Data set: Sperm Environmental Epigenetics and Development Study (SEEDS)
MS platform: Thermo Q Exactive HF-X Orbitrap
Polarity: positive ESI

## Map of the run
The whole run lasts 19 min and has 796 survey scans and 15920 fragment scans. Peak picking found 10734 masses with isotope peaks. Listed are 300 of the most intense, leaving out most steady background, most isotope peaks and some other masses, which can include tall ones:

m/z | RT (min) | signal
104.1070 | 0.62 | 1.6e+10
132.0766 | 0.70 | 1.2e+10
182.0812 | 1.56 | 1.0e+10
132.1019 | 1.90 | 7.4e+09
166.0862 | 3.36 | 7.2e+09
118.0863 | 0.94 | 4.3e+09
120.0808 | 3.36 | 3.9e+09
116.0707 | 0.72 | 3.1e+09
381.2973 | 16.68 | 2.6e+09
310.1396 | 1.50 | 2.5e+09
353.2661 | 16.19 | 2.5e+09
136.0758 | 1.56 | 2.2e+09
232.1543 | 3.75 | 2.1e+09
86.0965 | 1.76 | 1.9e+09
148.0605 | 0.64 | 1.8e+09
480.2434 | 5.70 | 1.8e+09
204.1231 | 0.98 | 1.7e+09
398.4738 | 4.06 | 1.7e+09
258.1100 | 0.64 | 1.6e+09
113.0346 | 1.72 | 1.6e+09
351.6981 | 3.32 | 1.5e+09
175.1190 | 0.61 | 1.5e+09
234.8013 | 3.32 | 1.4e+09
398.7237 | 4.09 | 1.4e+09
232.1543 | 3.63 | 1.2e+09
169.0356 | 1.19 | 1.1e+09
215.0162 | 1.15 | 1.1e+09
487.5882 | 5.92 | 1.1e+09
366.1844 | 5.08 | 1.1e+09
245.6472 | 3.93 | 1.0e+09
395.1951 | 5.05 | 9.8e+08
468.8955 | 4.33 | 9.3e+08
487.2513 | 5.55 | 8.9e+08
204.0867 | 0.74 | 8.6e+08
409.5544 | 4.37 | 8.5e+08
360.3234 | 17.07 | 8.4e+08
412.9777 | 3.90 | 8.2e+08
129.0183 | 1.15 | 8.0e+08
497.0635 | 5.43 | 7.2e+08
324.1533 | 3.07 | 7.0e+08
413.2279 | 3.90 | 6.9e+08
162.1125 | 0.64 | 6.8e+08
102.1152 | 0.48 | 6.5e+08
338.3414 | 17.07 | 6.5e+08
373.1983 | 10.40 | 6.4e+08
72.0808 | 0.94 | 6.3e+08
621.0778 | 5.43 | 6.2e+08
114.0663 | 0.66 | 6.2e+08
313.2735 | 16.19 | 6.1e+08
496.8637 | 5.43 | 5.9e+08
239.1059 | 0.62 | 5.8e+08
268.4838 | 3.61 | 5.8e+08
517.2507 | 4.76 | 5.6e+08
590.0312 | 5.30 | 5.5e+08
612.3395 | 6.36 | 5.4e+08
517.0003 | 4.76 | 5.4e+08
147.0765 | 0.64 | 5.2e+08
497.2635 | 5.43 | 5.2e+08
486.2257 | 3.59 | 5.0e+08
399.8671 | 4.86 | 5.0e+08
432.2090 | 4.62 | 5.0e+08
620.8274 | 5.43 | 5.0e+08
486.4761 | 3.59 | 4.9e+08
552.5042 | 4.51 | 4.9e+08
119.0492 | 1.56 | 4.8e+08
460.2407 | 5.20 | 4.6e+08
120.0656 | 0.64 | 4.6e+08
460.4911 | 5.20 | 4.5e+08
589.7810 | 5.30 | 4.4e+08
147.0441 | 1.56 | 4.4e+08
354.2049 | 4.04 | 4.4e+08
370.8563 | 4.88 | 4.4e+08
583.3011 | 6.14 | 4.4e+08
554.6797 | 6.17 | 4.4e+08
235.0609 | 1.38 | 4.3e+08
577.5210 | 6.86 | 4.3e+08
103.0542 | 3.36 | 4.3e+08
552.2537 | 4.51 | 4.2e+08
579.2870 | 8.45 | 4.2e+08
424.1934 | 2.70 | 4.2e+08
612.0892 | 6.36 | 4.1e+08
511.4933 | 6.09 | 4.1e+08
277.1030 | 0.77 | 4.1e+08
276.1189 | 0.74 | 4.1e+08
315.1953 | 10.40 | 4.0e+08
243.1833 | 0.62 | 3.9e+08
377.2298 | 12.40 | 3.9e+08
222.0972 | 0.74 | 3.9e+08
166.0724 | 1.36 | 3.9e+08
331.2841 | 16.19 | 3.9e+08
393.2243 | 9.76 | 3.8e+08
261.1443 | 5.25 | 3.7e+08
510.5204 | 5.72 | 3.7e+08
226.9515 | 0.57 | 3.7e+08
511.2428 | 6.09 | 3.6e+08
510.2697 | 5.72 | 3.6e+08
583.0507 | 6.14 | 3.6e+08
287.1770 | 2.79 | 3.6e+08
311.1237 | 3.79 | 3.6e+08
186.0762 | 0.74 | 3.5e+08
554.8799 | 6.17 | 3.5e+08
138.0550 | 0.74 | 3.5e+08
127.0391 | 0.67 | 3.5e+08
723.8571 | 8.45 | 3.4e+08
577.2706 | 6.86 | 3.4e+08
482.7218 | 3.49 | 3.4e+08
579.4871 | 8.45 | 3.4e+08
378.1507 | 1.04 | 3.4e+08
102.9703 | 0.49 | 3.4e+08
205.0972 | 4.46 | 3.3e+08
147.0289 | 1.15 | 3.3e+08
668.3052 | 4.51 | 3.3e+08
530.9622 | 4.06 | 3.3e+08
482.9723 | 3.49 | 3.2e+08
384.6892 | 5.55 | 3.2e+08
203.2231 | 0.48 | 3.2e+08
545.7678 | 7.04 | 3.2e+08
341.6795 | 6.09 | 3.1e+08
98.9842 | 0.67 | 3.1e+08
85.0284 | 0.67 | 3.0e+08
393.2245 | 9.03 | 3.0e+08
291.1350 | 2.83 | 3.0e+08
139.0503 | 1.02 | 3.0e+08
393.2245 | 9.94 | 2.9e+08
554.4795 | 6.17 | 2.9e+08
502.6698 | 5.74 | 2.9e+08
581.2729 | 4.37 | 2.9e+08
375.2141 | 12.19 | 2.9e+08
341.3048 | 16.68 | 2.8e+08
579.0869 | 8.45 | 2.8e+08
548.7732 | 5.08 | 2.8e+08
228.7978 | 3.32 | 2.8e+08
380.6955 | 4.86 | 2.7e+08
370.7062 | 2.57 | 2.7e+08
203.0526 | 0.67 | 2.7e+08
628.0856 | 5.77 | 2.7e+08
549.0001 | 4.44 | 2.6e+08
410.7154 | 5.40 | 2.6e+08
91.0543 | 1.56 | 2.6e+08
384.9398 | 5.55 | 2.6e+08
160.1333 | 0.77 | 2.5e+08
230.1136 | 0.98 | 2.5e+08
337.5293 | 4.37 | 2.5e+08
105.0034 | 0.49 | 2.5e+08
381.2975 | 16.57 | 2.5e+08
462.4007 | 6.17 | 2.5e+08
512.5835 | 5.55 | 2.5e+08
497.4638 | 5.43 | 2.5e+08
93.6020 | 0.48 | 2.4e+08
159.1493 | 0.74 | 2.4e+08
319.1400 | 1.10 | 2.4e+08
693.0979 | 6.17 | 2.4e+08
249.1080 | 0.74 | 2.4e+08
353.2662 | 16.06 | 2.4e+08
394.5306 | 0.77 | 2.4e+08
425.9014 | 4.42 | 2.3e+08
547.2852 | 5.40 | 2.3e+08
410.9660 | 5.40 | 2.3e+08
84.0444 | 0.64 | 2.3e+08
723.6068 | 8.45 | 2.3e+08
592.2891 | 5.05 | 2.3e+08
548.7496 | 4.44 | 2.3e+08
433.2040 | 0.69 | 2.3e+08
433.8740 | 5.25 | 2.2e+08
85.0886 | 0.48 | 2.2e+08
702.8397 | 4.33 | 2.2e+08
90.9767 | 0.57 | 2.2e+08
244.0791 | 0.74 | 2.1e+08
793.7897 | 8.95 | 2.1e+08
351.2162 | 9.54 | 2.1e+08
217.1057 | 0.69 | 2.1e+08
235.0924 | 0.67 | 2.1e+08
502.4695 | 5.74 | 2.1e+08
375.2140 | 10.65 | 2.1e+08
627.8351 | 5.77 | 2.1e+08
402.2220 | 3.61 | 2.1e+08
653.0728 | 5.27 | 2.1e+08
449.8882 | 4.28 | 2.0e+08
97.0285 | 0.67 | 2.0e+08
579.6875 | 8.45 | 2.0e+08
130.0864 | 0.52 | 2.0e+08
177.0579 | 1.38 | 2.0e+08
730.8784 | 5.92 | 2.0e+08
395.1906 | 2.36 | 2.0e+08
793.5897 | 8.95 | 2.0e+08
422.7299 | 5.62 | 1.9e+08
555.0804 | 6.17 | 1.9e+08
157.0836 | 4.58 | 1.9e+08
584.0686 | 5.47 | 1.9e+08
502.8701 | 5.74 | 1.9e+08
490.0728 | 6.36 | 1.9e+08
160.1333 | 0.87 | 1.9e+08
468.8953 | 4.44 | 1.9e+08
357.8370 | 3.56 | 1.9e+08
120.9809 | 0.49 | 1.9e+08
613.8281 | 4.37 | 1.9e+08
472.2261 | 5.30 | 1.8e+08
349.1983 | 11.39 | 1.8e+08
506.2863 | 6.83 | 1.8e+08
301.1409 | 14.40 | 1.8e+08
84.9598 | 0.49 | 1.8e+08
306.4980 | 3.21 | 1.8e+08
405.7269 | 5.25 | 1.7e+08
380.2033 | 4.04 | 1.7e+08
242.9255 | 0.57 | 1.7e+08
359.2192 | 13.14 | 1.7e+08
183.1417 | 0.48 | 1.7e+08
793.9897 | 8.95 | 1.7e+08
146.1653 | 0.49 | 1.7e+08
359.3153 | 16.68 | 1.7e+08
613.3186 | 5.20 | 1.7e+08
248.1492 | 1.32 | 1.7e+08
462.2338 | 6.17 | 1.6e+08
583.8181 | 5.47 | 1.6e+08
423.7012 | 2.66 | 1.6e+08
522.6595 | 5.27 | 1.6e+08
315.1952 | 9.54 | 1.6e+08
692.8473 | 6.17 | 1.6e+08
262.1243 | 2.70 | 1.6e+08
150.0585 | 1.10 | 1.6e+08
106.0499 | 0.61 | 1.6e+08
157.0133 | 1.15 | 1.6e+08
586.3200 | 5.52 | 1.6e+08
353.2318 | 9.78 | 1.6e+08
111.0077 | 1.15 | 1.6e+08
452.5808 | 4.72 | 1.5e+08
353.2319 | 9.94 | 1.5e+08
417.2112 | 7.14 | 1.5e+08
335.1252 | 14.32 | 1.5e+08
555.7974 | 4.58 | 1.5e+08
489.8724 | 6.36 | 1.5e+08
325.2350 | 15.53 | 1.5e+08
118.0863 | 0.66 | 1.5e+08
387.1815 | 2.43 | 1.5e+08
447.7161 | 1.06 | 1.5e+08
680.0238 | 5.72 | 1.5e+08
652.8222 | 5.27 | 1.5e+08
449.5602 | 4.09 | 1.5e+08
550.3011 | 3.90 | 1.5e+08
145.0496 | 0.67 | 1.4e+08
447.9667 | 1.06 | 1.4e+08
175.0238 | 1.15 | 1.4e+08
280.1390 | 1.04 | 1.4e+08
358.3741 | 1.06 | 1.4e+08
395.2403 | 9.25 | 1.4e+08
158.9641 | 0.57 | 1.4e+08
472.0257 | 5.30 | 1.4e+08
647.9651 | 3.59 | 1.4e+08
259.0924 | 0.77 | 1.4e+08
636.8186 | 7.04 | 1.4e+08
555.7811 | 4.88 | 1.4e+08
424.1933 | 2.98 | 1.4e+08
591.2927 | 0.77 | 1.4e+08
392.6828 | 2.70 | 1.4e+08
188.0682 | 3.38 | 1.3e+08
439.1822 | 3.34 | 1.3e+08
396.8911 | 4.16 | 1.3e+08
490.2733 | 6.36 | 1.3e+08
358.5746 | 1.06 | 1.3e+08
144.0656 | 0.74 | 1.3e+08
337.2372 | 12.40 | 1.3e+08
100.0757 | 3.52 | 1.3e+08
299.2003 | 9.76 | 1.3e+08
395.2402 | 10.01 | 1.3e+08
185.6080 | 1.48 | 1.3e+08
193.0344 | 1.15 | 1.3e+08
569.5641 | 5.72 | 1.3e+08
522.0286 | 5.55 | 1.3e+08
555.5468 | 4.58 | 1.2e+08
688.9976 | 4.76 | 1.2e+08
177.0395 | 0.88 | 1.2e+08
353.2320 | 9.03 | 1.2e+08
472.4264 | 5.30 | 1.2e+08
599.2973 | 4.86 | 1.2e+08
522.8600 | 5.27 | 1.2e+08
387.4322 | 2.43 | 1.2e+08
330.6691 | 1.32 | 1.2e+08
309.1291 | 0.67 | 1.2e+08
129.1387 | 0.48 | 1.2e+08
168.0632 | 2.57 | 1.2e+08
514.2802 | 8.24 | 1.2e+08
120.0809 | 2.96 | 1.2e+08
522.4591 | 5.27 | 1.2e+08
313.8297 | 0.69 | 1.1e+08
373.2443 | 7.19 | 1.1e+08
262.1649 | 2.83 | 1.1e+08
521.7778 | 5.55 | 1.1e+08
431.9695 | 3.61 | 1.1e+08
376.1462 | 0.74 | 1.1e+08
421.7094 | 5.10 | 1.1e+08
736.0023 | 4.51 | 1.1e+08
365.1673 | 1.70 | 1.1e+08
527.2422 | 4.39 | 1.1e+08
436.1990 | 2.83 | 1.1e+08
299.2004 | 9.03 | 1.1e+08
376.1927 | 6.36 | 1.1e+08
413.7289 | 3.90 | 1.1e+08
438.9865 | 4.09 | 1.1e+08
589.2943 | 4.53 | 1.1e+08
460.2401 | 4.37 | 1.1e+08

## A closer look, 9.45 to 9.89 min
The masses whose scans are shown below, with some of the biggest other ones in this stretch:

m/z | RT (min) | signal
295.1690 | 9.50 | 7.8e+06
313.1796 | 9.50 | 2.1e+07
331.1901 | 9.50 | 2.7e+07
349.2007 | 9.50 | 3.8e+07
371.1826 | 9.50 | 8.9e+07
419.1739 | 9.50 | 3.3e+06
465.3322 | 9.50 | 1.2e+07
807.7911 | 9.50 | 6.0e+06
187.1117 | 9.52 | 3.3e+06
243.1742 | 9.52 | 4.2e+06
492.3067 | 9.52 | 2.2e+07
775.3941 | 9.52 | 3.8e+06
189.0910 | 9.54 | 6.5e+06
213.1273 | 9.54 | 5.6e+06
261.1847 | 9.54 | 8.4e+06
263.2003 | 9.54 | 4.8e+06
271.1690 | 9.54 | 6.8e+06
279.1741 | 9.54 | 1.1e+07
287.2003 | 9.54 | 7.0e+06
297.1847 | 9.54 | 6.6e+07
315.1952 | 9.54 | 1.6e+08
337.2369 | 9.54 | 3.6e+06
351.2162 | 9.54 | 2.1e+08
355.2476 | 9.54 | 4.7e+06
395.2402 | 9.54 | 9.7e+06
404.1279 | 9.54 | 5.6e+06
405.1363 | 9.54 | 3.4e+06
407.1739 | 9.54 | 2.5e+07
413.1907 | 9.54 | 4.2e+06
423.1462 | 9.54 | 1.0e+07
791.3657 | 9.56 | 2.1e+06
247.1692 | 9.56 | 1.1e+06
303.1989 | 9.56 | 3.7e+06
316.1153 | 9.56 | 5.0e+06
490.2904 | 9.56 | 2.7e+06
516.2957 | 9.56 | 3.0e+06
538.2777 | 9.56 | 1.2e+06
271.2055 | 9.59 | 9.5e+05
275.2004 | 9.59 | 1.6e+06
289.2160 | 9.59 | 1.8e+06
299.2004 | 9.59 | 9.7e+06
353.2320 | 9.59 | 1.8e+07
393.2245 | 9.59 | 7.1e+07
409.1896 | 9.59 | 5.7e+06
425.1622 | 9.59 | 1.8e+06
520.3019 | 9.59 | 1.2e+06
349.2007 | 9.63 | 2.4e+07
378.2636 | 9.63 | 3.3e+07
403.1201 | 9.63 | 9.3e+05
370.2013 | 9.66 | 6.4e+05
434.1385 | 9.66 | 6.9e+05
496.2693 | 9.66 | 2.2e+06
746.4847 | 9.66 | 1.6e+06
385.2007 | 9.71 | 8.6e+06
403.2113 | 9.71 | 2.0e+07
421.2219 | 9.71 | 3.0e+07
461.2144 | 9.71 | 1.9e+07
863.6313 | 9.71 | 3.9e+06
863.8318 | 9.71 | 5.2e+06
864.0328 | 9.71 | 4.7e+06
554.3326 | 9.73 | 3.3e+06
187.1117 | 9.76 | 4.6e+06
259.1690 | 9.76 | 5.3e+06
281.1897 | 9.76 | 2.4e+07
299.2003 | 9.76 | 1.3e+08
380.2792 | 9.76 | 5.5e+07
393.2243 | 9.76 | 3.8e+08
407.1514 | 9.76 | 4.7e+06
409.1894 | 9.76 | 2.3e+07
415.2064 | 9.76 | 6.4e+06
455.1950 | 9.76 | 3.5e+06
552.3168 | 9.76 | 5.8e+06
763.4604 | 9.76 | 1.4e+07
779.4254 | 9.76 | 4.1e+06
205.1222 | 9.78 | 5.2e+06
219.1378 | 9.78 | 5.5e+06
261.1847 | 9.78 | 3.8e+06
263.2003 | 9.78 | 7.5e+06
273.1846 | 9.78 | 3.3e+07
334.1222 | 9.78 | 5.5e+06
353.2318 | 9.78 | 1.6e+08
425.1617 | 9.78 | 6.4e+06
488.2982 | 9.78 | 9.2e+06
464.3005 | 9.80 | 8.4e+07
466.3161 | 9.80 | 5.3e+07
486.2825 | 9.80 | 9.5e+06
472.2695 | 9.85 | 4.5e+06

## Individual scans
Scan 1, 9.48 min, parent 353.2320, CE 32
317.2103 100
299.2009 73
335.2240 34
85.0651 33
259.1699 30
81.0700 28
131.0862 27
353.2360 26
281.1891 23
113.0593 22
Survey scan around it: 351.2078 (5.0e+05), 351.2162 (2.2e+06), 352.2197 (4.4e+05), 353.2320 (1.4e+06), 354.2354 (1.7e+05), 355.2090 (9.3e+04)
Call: Ion formula C20H33O5+; adduct and structure open. Estimated probability 1.00.
Fragment ions:
353.2360 precursor
317.2103 C20H29O3+ (2 H2O lost)
299.2009 C20H27O2+ (3 H2O lost)
259.1699 C17H23O2+
131.0862 C10H11+
113.0593 C6H9O2+
85.0651 C5H9O+
81.0700 C6H9+
Structure candidates, most likely first:
PGI2, CCCCCC(O)C=CC1C(O)CC2OC(=CCCCC(=O)O)CC21 as [M+H]+: 7%
PGF3alpha (LMFA03010138), CCC=CCC(O)C=CC1C(O)CC(O)C1CC=CCCCC(=O)O as [M+H]+: 4%
20-hydroxy-PGF2alpha (LMFA03010029), O=C(O)CCCC=CCC1C(O)CC(O)C1C=CC(O)CCCCCO as [M+H-H2O]+: 4%
other: 85%

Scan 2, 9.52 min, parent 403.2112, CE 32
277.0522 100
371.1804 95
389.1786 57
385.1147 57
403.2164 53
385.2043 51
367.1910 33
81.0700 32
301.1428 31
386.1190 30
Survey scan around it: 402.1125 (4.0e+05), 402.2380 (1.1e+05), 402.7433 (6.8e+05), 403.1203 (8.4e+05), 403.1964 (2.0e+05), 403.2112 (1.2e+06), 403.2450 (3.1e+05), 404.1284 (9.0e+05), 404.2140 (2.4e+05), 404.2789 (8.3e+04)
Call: Best ion formula, uncertain: C23H31O6+. Some main peaks are unassigned, so the spectrum may be mixed. The spectrum may be mixed.

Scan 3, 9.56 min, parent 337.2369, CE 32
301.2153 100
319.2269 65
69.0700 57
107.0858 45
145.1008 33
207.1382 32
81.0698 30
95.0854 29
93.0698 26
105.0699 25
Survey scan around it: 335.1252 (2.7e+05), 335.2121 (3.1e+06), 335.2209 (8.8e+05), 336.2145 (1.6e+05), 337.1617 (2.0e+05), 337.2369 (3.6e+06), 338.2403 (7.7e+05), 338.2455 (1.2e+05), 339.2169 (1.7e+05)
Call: Ion formula C20H33O4+; adduct and structure open. Estimated probability 1.00.
Fragment ions:
319.2269 C20H31O3+ (H2O lost)
207.1382 C13H19O2+ (C7H14O2 lost)
145.1008 C11H13+ (C9H20O4 lost)
107.0858 C8H11+
105.0699 C8H9+
95.0854 C7H11+
93.0698 C7H9+
81.0698 C6H9+
69.0700 C5H9+

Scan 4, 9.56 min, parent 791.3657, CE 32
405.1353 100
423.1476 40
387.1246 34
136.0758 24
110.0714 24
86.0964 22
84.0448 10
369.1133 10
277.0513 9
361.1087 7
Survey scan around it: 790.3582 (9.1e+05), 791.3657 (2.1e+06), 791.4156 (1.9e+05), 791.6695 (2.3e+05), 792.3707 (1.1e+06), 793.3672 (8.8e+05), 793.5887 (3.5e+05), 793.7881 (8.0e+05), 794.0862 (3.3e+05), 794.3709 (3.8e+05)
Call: Small ions: 136.0758 C8H10NO+, 110.0714 C5H8N3+, 86.0964 C5H12N+, 84.0448 C4H6NO+. Often a marker: 136.0758 (tyrosine immonium), 110.0714 (histidine immonium), 86.0964 (leucine or isoleucine immonium); isomers are possible.

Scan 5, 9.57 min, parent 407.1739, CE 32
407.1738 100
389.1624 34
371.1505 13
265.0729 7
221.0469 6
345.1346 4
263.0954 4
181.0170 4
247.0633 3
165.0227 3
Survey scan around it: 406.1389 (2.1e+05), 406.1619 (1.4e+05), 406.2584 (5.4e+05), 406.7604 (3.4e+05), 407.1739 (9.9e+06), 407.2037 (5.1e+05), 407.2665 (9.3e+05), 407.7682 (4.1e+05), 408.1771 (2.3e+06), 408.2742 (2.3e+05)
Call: Tentative formulas, best first: C19H24FN4O5+, score 0.16.

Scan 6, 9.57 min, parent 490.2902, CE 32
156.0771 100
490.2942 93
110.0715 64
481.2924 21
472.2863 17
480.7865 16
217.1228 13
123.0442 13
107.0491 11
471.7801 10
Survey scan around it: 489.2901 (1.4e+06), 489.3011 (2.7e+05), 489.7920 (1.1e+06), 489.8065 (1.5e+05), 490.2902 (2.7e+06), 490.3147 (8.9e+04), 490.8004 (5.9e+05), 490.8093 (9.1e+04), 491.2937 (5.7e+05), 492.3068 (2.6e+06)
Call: Ion formula C26H40N3O6+; adduct and structure open. A better scan would help confirm this. Estimated probability 0.97.
Fragment ions:
490.2942 precursor
217.1228 C14H17O2+
156.0771 C6H10N3O2+
123.0442 C7H7O2+
110.0715 C5H8N3+
107.0491 C7H7O+

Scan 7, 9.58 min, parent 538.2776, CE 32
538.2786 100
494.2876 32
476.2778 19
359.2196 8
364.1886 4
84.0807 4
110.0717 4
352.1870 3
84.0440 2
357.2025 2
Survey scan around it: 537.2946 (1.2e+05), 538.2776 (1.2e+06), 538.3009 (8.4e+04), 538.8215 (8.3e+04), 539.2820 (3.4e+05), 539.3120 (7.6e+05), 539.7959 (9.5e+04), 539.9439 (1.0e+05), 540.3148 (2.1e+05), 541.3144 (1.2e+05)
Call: Ion formula C29H41NNaO7+; adduct and structure open. This ion alone may not settle the call. Estimated probability 0.95.
Fragment ions:
538.2786 precursor
494.2876 C28H41NNaO5+ (CO2 lost)
476.2778 C28H39NNaO4+ (CH2O3 lost)
364.1886 C21H27NNaO3+ (C8H14O4 lost)
359.2196 C20H32NaO4+ (C9H9NO3 lost)
84.0807 C5H10N+
84.0440 C4H6NO+

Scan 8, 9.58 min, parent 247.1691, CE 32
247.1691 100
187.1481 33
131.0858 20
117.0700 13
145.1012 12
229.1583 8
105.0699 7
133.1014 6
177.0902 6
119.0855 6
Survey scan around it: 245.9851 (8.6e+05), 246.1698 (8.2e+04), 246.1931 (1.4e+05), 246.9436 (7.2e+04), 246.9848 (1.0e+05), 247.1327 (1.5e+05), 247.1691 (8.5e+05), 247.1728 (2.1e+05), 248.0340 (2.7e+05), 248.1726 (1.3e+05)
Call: Ion formula C16H23O2+; adduct and structure open. Estimated probability 1.00.
Fragment ions:
247.1691 precursor
229.1583 C16H21O+ (H2O lost)
187.1481 C14H19+ (C2H4O2 lost)
177.0902 C11H13O2+ (C5H10 lost)
145.1012 C11H13+ (C5H10O2 lost)
133.1014 C10H13+ (C6H10O2 lost)
131.0858 C10H11+ (C6H12O2 lost)
119.0855 C9H11+ (C7H12O2 lost)
117.0700 C9H9+ (C7H14O2 lost)
105.0699 C8H9+ (C8H14O2 lost)

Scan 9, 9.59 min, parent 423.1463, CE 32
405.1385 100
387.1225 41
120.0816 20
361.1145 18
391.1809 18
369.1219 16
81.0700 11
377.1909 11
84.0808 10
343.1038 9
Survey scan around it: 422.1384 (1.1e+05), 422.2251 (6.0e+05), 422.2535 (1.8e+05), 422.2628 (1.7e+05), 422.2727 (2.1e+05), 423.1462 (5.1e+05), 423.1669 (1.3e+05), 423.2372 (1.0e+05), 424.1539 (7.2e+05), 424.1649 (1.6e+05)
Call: Tentative formulas, best first: C19H21F2N4O5+, score 0.11. Small ions: 84.0808 C5H10N+, 81.0700 C6H9+.

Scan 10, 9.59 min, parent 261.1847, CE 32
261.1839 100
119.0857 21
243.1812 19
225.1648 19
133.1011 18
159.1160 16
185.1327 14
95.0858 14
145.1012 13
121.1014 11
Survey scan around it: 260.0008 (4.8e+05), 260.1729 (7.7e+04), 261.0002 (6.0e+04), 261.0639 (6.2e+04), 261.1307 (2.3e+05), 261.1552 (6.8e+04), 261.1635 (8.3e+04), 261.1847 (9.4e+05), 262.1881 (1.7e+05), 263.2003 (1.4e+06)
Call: Neutral losses: 2 H2O to 225.1648. Small ions: 145.1012 C11H13+, 133.1011 C10H13+, 121.1014 C9H13+, 119.0857 C9H11+, 95.0858 C7H11+.

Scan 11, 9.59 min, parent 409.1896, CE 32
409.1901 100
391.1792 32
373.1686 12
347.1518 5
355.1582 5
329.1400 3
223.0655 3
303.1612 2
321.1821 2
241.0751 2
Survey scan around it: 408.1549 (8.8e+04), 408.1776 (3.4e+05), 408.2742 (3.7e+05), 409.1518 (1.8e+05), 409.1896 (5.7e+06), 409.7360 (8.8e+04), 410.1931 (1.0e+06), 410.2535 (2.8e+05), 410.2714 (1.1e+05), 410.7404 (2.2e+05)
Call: Reads as metal adduct ion. Estimated probability 0.54.

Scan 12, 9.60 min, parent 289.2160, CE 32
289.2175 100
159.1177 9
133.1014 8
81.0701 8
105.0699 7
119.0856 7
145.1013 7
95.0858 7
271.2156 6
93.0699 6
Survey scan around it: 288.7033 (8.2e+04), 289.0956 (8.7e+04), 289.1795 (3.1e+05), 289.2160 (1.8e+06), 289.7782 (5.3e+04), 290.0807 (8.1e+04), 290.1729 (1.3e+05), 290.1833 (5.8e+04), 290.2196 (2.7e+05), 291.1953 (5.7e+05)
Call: Ion formula C19H29O2+; adduct and structure open. Estimated probability 1.00.
Fragment ions:
289.2175 precursor
159.1177 C12H15+ (C7H14O2 lost)
145.1013 C11H13+ (C8H16O2 lost)
133.1014 C10H13+ (C9H16O2 lost)
119.0856 C9H11+ (C10H18O2 lost)
105.0699 C8H9+ (C11H20O2 lost)
95.0858 C7H11+ (C12H18O2 lost)
93.0699 C7H9+ (C12H20O2 lost)
81.0701 C6H9+

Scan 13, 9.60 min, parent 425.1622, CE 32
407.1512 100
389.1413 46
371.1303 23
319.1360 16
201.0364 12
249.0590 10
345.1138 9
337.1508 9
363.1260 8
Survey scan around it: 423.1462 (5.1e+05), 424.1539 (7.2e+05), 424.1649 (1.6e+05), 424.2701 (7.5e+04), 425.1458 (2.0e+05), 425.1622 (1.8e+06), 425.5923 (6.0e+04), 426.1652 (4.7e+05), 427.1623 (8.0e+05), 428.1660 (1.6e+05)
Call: Neutral losses: H2O to 407.1512, 2 H2O to 389.1413, 3 H2O to 371.1303.

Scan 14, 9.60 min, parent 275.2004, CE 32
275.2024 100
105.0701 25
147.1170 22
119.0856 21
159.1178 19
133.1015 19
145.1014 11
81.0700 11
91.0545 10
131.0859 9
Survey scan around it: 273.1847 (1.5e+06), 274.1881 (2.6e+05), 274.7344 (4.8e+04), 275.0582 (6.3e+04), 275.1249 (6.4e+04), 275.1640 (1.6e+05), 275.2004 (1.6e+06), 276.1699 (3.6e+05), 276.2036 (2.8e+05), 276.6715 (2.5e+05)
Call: Ion formula C18H27O2+; adduct and structure open. Estimated probability 1.00. Class: Fatty Acyls.
Fragment ions:
275.2024 precursor
159.1178 C12H15+ (C6H12O2 lost)
147.1170 C11H15+ (C7H12O2 lost)
145.1014 C11H13+ (C7H14O2 lost)
133.1015 C10H13+ (C8H14O2 lost)
131.0859 C10H11+ (C8H16O2 lost)
119.0856 C9H11+ (C9H16O2 lost)
105.0701 C8H9+ (C10H18O2 lost)
91.0545 C7H7+ (C11H20O2 lost)
81.0700 C6H9+ (C12H18O2 lost)

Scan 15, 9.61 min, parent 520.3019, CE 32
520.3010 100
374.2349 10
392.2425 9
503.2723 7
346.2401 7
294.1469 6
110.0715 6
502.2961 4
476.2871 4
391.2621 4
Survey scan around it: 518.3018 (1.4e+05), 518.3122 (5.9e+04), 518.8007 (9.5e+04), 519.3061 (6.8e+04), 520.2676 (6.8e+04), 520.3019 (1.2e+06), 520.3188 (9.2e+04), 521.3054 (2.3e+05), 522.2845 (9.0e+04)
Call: Small ions: 110.0715 C5H8N3+. Often a marker: 110.0715 (histidine immonium); isomers are possible.

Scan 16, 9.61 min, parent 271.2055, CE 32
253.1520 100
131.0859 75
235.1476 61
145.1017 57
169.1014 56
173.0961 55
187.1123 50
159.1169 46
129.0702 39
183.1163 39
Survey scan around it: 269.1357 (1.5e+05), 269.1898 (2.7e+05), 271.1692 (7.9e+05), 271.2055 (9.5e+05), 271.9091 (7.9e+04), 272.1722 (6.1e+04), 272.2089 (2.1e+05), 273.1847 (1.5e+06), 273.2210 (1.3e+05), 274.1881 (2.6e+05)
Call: Ion formula C19H27O+; adduct and structure open. Estimated probability 0.96.
Fragment ions:
187.1123 C13H15O+ (C6H12 lost)
183.1163 C14H15+ (C5H12O lost)
173.0961 C12H13O+ (C7H14 lost)
169.1014 C13H13+ (C6H14O lost)
159.1169 C12H15+ (C7H12O lost)
145.1017 C11H13+ (C8H14O lost)
131.0859 C10H11+ (C9H16O lost)
129.0702 C10H9+ (C9H18O lost)

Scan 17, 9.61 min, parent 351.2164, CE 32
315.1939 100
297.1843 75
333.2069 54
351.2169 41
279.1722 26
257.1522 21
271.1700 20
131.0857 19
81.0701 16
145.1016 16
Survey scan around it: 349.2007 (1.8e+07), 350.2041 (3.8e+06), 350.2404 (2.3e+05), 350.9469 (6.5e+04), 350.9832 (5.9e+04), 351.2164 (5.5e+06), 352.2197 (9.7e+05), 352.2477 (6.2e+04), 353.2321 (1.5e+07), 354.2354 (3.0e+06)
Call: C20H31O5+; most likely C20H30O5 as [M+H]+. No structure assigned. Estimated probability 0.74.
Fragment ions:
351.2169 precursor
333.2069 C20H29O4+ (H2O lost)
297.1843 C20H25O2+ (3 H2O lost)
271.1700 C18H23O2+
145.1016 C11H13+
131.0857 C10H11+
81.0701 C6H9+

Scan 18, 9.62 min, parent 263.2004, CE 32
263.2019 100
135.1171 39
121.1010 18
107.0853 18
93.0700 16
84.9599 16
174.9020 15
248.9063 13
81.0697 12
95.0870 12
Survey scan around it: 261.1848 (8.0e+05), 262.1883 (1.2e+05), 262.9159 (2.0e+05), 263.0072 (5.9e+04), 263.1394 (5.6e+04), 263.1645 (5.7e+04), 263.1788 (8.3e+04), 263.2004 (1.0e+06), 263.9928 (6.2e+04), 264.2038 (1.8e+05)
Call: Small ions: 135.1171 C10H15+, 121.1010 C9H13+, 107.0853 C8H11+, 93.0700 C7H9+, 81.0697 C6H9+.

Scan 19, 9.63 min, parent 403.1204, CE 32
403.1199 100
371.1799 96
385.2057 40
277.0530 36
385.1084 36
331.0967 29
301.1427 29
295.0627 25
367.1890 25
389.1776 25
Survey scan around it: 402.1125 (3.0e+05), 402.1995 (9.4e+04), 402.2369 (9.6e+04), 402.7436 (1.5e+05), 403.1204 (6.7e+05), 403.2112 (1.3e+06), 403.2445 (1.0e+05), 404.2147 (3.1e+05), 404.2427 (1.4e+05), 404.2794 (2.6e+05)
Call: No annotation. The spectrum may be mixed.

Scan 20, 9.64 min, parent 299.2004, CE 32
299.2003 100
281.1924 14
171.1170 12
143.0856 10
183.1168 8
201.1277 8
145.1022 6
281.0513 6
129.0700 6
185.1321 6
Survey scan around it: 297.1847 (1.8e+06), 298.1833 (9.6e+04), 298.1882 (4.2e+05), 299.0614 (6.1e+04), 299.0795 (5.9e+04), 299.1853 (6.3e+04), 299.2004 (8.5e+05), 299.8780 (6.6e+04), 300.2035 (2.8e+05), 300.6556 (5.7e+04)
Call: Small ions: 171.1170 C13H15+, 143.0856 C11H11+, 129.0700 C10H9+.

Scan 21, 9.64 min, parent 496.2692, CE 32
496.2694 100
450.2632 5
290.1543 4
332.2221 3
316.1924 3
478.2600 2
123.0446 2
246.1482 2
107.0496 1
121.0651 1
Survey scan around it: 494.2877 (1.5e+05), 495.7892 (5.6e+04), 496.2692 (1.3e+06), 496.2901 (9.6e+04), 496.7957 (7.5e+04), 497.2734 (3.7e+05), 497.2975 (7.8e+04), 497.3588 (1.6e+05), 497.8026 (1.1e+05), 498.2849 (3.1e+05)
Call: Best ion formula, uncertain: C29H38NO6+. Estimated probability 0.85.
Fragment ions:
496.2694 precursor
478.2600 C29H36NO5+ (H2O lost)
450.2632 C28H36NO4+ (CH2O2 lost)
332.2221 C20H30NO3+ (C9H8O3 lost)
290.1543 C20H20NO+
246.1482 C15H20NO2+
123.0446 C7H7O2+
121.0651 C8H9O+
107.0496 C7H7O+

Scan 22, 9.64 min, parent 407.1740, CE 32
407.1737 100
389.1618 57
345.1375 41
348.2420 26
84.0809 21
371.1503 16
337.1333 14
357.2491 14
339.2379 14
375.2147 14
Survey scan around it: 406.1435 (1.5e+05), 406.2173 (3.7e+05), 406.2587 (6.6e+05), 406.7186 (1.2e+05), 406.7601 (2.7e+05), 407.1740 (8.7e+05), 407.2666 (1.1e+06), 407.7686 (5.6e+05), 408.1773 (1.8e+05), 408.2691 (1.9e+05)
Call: Small ions: 84.0809 C5H10N+. Often a marker: 84.0809 (lysine or pipecolate immonium); isomers are possible. The spectrum may be mixed.

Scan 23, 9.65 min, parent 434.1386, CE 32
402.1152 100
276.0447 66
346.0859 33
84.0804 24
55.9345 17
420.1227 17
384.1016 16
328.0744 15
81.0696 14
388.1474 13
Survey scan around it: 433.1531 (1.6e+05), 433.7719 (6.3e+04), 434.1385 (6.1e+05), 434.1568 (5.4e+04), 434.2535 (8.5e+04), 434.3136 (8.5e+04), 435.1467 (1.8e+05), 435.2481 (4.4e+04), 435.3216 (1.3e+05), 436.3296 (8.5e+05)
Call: Small ions: 84.0804 C5H10N+, 81.0696 C6H9+. Often a marker: 84.0804 (lysine or pipecolate immonium); isomers are possible.

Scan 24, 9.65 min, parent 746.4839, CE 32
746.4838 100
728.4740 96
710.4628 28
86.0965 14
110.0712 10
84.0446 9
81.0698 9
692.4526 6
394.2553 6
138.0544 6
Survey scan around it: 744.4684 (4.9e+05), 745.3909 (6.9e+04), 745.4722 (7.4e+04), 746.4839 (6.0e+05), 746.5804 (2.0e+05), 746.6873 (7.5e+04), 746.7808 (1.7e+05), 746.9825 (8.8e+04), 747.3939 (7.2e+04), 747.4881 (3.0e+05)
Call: Ion formula C42H68NO10+; adduct and structure open. Estimated probability 0.94.
Fragment ions:
746.4838 precursor
728.4740 C42H66NO9+ (H2O lost)
710.4628 C42H64NO8+ (2 H2O lost)
692.4526 C42H62NO7+ (3 H2O lost)
138.0544 C7H8NO2+
86.0965 C5H12N+
84.0446 C4H6NO+
81.0698 C6H9+

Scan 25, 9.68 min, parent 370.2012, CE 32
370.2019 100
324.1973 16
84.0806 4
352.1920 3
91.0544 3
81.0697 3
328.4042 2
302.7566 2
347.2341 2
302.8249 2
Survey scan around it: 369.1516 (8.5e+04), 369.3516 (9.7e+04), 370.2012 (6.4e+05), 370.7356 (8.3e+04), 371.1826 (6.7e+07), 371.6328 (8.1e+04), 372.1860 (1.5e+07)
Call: Ion formula C22H28NO4+; adduct and structure open. Estimated probability 0.93.
Fragment ions:
370.2019 precursor
352.1920 C22H26NO3+ (H2O lost)
324.1973 C21H26NO2+ (CH2O2 lost)
91.0544 C7H7+
84.0806 C5H10N+
81.0697 C6H9+

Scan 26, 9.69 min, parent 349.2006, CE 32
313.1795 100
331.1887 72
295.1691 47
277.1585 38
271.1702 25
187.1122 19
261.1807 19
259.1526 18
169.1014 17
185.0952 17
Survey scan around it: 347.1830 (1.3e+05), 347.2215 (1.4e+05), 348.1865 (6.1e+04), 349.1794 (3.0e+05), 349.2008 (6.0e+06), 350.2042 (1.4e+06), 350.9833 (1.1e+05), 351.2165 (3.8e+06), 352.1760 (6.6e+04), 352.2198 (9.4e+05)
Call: C20H29O5+; most likely C20H28O5 as [M+H]+. No structure assigned. Estimated probability 0.75.
Fragment ions:
313.1795 C20H25O3+ (2 H2O lost)
295.1691 C20H23O2+ (3 H2O lost)
277.1585 C20H21O+
271.1702 C18H23O2+ (C2H6O3 lost)
187.1122 C13H15O+ (C7H14O4 lost)
169.1014 C13H13+ (C7H16O5 lost)

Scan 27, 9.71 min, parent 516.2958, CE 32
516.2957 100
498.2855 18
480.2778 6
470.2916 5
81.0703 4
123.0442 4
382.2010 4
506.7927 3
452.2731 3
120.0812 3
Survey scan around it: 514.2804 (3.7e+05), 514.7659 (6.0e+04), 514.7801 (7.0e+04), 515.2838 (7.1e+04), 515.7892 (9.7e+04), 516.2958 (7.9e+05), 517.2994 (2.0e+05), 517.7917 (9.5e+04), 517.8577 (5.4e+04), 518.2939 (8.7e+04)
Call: C29H42NO7+; most likely C29H41NO7 as [M+H]+. No structure assigned. Estimated probability 0.74.
Fragment ions:
516.2957 precursor
498.2855 C29H40NO6+ (H2O lost)
470.2916 C28H40NO5+ (CH2O2 lost)
382.2010 C23H28NO4+ (C6H14O3 lost)
123.0442 C7H7O2+
120.0812 C8H10N+
81.0703 C6H9+

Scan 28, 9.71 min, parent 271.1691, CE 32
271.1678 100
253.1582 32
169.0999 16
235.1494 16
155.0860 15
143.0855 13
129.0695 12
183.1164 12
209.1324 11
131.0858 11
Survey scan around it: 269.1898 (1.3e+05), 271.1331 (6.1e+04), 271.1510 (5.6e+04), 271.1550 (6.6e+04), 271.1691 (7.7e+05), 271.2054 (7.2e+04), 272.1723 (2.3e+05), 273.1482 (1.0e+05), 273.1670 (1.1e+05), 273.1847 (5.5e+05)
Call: Neutral losses: H2O to 253.1582. Small ions: 155.0860 C12H11+, 143.0855 C11H11+, 131.0858 C10H11+, 129.0695 C10H9+.

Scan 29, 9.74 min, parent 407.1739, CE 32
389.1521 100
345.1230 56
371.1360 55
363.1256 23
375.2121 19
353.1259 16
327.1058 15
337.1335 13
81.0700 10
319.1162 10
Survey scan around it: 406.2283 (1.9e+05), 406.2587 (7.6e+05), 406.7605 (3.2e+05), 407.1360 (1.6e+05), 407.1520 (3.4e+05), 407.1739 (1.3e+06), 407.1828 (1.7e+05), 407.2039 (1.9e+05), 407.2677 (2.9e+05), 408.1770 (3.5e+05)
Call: Small ions: 81.0700 C6H9+. The spectrum may be mixed.

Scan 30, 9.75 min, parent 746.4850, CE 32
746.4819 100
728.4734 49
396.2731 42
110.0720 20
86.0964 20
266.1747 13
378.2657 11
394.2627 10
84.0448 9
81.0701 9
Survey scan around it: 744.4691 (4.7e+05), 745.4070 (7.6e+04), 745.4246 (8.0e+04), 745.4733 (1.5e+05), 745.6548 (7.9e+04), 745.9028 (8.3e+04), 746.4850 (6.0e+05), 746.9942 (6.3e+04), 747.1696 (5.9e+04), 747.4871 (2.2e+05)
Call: Ion formula C42H68NO10+; adduct and structure open. A better scan would help confirm this. Estimated probability 0.92.
Fragment ions:
746.4819 precursor
728.4734 C42H66NO9+ (H2O lost)
378.2657 C22H36NO4+
266.1747 C15H24NO3+
86.0964 C5H12N+
84.0448 C4H6NO+
81.0701 C6H9+

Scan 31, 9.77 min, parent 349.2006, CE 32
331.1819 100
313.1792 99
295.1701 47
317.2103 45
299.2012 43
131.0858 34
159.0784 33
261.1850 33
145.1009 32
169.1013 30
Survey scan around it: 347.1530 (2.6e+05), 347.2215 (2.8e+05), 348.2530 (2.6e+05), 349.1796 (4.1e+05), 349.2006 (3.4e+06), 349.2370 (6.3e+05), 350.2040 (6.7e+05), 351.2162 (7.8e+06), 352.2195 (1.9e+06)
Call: Best ion formula, uncertain: C20H29O5+.

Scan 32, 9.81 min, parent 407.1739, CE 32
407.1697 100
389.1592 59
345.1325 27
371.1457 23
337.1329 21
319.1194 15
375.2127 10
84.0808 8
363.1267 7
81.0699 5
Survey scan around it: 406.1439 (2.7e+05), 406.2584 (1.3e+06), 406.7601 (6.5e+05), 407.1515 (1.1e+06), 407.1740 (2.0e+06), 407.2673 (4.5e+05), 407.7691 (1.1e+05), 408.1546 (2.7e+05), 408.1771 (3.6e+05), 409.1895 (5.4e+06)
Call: Small ions: 84.0808 C5H10N+, 81.0699 C6H9+. The spectrum may be mixed.

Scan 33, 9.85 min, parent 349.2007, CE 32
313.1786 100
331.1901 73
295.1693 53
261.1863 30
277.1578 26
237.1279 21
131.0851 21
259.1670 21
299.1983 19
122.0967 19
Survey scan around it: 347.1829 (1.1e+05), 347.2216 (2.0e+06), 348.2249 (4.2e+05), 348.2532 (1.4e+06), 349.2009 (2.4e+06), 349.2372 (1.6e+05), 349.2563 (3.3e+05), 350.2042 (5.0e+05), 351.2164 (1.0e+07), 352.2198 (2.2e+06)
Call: Ion formula C20H29O5+; adduct and structure open. Estimated probability 1.00.
Fragment ions:
331.1901 C20H27O4+ (H2O lost)
295.1693 C20H23O2+ (3 H2O lost)
237.1279 C17H17O+
131.0851 C10H11+

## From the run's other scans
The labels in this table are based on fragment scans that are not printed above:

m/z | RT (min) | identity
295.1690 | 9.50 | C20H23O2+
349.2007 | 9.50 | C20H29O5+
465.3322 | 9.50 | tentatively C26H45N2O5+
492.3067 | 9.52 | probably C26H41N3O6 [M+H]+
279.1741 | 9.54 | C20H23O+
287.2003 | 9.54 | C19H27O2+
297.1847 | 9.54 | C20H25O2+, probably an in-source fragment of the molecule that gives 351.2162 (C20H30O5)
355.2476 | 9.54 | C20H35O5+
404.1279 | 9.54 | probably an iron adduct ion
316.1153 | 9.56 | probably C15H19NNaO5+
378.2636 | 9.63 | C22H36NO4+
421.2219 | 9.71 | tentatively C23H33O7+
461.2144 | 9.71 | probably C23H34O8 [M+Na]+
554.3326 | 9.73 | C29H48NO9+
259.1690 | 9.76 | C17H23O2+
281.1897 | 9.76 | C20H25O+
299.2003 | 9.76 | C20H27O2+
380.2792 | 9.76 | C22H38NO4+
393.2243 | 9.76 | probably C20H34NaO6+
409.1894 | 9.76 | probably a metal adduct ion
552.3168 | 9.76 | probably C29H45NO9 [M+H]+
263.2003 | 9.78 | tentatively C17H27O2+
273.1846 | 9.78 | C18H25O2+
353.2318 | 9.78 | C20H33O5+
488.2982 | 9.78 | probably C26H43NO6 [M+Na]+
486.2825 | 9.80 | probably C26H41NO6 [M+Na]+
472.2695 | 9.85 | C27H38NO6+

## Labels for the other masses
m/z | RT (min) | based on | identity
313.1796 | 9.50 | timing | probably [M+H-2H2O]+ of the molecule that gives 349.2007 (C20H28O5)
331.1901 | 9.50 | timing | probably [M+H-H2O]+ of the molecule that gives 349.2007 (C20H28O5)
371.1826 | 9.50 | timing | probably [M+Na]+ of the molecule that gives 349.2007 (C20H28O5)
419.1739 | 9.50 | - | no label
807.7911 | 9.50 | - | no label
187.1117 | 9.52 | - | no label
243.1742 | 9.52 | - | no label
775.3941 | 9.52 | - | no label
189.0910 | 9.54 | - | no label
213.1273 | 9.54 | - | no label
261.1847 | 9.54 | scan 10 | no label
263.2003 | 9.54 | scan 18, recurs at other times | no label (perhaps background, or a peak's tail)
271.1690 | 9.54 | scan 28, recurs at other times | no label (perhaps background, or a peak's tail)
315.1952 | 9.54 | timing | probably [M+H-2H2O]+ of the molecule that gives 351.2162 (C20H30O5)
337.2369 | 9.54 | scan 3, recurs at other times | C20H33O4+ (perhaps background, or a peak's tail)
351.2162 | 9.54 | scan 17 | probably C20H30O5 [M+H]+
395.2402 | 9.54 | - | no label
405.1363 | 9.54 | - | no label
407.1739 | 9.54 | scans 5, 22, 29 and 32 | no label
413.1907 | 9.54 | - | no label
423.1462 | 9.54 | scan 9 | no label
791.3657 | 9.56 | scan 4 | no label
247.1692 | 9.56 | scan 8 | C16H23O2+
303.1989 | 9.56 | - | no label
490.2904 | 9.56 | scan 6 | probably C26H40N3O6+
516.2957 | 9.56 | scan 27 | probably C29H41NO7 [M+H]+
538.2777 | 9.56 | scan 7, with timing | probably [M+Na]+ of the molecule that gives 516.2957 (C29H41NO7)
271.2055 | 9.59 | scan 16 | C19H27O+
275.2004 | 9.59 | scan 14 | C18H27O2+
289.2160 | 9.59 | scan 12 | C19H29O2+
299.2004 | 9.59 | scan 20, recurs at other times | no label (perhaps background, or a peak's tail)
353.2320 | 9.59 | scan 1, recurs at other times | C20H33O5+ (perhaps background, or a peak's tail)
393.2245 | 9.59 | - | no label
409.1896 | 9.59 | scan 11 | probably a metal adduct ion
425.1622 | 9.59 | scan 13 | no label
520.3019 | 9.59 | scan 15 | no label
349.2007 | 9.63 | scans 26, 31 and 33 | probably C20H28O5 [M+H]+
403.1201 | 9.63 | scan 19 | no label
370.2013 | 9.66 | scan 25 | C22H28NO4+
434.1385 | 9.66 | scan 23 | no label
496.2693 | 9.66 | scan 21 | tentatively C29H38NO6+
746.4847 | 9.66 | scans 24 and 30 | C42H68NO10+
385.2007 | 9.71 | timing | probably [M+H-2H2O]+ of the molecule that gives 421.2219 (tentatively C23H32O7)
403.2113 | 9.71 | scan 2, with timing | probably [M+H-H2O]+ of the molecule that gives 421.2219 (tentatively C23H32O7)
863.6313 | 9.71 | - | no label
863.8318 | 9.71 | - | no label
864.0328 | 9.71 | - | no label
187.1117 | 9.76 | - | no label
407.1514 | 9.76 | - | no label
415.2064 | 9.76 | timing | probably [M+2Na-H]+ of the molecule that gives 393.2243 (C20H34O6)
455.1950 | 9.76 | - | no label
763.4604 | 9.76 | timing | probably [2M+Na]+ of the molecule that gives 393.2243 (C20H34O6)
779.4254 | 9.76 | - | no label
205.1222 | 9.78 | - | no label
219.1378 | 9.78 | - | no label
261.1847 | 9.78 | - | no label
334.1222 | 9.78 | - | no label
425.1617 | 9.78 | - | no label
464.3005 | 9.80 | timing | probably [M+H]+ of the molecule that gives 486.2825 (C26H41NO6)
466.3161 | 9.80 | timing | probably [M+H]+ of the molecule that gives 488.2982 (C26H43NO6)

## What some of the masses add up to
- At 9.50 min, 4 masses probably come from one molecule, C20H28O5: 349.2007 [M+H]+, 371.1826 [M+Na]+, 331.1901 [M+H-H2O]+ and 313.1796 [M+H-2H2O]+.
- At 9.54 min, 3 masses probably come from one molecule, C20H30O5: 351.2162 [M+H]+, 315.1952 [M+H-2H2O]+ and 297.1847 fragment.
- At 9.56 min, 2 masses probably come from one molecule, C29H41NO7: 516.2957 [M+H]+ and 538.2777 [M+Na]+.
- At 9.71 min, 3 masses probably come from one molecule, C23H32O7: 421.2219 [M+H]+, 403.2113 [M+H-H2O]+ and 385.2007 [M+H-2H2O]+.
- At 9.76 min, 3 masses probably come from one molecule, C20H34O6: 393.2243 [M+Na]+, 415.2064 [M+2Na-H]+ and 763.4604 [2M+Na]+.
- At 9.78 min, 2 masses probably come from one molecule, C26H43NO6: 488.2982 [M+Na]+ and 466.3161 [M+H]+.
- At 9.80 min, 2 masses probably come from one molecule, C26H41NO6: 486.2825 [M+Na]+ and 464.3005 [M+H]+.